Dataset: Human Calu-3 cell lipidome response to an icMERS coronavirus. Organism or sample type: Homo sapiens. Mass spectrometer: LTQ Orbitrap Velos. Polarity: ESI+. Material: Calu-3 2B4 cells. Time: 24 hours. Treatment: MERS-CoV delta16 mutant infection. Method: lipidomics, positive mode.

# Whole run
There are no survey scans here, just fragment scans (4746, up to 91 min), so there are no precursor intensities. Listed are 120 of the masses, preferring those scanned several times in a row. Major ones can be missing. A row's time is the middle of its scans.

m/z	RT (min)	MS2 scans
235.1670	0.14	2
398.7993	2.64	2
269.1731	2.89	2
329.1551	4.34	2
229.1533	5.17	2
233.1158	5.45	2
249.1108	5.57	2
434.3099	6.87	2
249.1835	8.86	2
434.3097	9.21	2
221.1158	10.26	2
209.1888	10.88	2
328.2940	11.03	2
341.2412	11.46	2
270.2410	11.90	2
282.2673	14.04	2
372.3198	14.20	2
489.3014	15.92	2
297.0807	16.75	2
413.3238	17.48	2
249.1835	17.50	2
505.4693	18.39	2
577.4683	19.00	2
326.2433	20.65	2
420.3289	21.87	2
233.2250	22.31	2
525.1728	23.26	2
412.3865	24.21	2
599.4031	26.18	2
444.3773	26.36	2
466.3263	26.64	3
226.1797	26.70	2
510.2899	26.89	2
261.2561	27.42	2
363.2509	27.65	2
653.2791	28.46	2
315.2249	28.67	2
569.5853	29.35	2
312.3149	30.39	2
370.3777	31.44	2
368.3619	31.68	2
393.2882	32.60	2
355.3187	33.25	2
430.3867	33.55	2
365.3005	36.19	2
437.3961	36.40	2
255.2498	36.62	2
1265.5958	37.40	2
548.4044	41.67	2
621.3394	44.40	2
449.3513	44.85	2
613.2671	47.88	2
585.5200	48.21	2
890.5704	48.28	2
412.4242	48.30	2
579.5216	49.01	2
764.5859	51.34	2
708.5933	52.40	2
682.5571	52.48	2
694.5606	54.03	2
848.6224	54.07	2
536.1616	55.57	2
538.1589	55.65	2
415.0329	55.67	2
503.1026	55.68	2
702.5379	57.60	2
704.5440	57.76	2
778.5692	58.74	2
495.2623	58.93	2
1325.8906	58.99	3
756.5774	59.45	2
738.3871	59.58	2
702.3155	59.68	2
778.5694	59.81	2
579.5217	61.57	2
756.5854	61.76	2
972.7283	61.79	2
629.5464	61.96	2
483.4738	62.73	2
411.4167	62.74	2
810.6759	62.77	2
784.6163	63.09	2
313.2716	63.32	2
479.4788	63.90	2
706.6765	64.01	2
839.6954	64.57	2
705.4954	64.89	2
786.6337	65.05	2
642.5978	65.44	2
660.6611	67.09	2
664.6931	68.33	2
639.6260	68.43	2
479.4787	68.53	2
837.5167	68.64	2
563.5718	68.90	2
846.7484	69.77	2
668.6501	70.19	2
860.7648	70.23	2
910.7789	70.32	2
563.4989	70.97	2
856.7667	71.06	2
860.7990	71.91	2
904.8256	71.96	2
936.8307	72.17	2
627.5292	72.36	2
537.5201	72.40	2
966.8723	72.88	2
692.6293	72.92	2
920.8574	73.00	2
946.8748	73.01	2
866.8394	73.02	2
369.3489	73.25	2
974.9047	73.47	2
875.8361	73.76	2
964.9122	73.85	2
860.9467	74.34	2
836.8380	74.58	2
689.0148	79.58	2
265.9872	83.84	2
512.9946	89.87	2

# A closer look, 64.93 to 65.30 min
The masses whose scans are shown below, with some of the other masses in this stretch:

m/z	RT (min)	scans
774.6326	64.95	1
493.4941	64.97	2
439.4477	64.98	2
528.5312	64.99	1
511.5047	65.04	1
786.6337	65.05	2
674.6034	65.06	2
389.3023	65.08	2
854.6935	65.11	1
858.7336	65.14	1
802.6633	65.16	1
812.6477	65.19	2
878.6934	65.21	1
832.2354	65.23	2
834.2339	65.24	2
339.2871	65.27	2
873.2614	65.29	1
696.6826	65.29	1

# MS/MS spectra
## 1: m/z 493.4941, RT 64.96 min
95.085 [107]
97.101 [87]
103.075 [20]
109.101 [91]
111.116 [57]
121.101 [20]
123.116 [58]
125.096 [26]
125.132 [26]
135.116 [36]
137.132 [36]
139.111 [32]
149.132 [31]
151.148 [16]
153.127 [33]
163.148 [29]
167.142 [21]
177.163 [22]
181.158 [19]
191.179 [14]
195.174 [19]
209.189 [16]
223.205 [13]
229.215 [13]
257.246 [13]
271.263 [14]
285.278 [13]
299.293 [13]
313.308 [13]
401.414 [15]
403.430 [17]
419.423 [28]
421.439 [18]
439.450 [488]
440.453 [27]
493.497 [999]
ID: Ion formula probably C33H65O2+. This scan alone may not settle the call.
Peaks:
  95.085 C7H11+
  97.101 C7H13+
  103.075 C5H11O2+
  109.101 C8H13+
  111.116 C8H15+
  121.101 C9H13+
  123.116 C9H15+
  125.096 C8H13O+
  125.132 C9H17+
  135.116 C10H15+
  137.132 C10H17+
  139.111 C9H15O+
  149.132 C11H17+
  153.127 C10H17O+
  163.148 C12H19+
  167.142 C11H19O+
  177.163 C13H21+
  419.423 C29H55O+ (C4H10O lost)
  439.450 C29H59O2+ (C4H6 lost)
  493.497 precursor

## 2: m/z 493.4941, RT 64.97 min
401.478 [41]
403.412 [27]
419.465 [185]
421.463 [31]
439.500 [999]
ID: Ion formula probably C33H65O2+. This scan alone may not settle the call. Some main peaks are unassigned, so the spectrum may be mixed.

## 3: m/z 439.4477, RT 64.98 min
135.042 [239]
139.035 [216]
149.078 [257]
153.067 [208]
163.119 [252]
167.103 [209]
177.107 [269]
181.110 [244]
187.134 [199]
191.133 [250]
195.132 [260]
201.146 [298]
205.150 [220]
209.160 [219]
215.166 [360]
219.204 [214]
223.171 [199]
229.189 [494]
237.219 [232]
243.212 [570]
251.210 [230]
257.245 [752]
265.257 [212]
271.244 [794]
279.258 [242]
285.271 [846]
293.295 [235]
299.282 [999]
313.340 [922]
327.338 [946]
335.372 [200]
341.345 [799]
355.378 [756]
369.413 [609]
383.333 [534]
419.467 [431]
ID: Ion formula probably C29H59O2+. This scan alone may not settle the call. Some main peaks are unassigned, so the spectrum may be mixed.

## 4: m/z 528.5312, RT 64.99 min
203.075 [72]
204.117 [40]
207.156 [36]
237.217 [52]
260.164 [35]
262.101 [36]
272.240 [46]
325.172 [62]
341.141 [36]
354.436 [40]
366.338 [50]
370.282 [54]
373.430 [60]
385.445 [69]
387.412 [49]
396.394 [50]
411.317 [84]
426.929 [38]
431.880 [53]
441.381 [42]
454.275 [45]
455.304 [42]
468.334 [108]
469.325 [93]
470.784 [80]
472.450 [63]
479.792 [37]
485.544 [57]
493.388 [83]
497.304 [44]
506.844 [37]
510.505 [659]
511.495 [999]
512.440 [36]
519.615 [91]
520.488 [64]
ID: Ion formula probably C33H70NO3+. This scan alone may not settle the call.

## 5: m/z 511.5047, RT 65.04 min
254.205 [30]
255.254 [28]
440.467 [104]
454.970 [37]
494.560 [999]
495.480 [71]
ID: Composition C33H67O3+; not identified further. This scan alone may not settle the call.

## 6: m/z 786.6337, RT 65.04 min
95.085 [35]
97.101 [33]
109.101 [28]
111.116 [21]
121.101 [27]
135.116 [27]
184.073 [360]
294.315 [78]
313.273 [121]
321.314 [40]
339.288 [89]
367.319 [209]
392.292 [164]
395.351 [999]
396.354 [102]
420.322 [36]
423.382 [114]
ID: A weak lead: PE O-40:2, C45H88NO7P, [M+H]+.
Peaks:
  184.073 C5H15NO4P+
  294.315 C20H40N+
  313.273 C19H37O3+
  321.314 C22H41O+
  339.288 C21H39O3+
  367.319 C23H43O3+
  392.292 C20H43NO4P+
  395.351 C25H47O3+
  423.382 C27H51O3+

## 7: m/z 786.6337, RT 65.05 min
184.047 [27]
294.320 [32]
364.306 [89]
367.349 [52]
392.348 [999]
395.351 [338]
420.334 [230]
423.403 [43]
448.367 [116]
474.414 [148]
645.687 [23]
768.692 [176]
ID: Composition C45H89NO7P+; not identified further. This scan alone may not settle the call.

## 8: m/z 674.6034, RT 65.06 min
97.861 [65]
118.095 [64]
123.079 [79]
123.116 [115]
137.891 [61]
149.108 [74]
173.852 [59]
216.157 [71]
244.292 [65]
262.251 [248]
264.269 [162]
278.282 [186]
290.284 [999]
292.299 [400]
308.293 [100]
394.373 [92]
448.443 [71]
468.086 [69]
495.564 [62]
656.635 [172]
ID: Ion formula probably C43H80NO4+. This scan alone may not settle the call.
Peaks:
  123.116 C9H15+
  262.251 C18H32N+
  290.284 C20H36N+
  292.299 C20H38N+
  308.293 C20H38NO+

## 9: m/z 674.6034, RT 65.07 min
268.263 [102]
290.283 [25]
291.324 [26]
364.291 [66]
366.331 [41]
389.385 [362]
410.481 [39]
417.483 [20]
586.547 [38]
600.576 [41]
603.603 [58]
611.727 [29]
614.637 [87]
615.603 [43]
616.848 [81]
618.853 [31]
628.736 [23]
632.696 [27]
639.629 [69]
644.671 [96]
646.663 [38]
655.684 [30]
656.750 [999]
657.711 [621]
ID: Ion formula probably C43H80NO4+. This scan alone may not settle the call.

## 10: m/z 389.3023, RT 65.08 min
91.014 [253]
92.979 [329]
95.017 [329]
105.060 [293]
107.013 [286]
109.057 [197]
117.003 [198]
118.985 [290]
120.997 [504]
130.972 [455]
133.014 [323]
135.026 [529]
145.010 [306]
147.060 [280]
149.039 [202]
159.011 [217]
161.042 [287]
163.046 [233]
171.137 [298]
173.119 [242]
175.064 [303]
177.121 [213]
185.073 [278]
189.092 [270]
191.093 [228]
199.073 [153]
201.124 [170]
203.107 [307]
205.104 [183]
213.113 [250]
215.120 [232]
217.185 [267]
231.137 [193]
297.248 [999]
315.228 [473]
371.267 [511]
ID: Composition C25H41O3+; not identified further. This scan alone may not settle the call. Some main peaks are unassigned, so the spectrum may be mixed.

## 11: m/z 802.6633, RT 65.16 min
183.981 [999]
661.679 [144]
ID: Ion formula probably C46H93NO7P+. Another ion of the same compound would help confirm this.

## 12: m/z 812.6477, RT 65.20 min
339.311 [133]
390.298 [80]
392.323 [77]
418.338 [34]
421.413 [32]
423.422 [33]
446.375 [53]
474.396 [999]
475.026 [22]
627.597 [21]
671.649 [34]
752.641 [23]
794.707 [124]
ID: Ion C47H91NO7P+, likely [M+H]+ of C47H90NO7P; structure open. Likely class: Glycerophospholipids. This scan alone may not settle the call.
Peaks:
  390.298 C24H40NO3+
  446.375 C25H53NO3P+

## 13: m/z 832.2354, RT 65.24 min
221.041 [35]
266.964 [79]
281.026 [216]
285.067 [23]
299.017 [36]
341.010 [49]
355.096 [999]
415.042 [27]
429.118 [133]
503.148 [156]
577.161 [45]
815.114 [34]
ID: Reads as siloxane background ion. This scan alone may not settle the call.

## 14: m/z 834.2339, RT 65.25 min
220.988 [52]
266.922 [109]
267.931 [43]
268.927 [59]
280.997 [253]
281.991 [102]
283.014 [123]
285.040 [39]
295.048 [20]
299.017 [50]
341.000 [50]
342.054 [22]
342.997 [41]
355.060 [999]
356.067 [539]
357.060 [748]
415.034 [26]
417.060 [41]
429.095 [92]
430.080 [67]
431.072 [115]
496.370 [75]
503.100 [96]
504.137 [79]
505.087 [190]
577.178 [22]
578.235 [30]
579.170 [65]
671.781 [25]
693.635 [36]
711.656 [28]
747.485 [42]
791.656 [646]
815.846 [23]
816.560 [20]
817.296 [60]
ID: Reads as siloxane background ion. This scan alone may not settle the call.

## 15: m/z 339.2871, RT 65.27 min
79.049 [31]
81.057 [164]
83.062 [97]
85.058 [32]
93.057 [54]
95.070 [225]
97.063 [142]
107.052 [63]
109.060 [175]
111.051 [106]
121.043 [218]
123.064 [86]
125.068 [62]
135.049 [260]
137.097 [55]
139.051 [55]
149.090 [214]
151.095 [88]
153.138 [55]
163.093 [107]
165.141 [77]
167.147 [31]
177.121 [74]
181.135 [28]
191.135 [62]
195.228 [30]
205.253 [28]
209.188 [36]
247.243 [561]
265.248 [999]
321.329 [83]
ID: Composition C21H39O3+; not identified further. This scan alone may not settle the call. Some main peaks are unassigned, so the spectrum may be mixed.

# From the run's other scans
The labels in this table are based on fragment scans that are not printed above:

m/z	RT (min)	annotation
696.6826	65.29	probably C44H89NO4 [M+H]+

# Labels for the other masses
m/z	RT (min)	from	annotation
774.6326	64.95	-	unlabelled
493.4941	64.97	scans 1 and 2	tentatively C33H65O2+
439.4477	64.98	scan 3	tentatively C29H59O2+ (the spectrum may be mixed)
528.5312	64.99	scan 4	tentatively C33H70NO3+
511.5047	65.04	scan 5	probably C33H67O3+
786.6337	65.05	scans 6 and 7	tentatively PE O-40:2, C45H88NO7P [M+H]+
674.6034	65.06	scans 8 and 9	tentatively C43H80NO4+
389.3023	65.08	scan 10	probably C25H41O3+ (the spectrum may be mixed)
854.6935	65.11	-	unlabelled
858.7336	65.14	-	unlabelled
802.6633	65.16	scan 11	tentatively C46H93NO7P+
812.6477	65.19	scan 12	probably C47H90NO7P [M+H]+
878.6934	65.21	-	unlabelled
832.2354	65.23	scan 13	probably a siloxane background ion
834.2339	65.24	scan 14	probably a siloxane background ion
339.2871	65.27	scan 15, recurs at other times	probably C21H39O3+ (the spectrum may be mixed) (perhaps background, or a peak's tail)
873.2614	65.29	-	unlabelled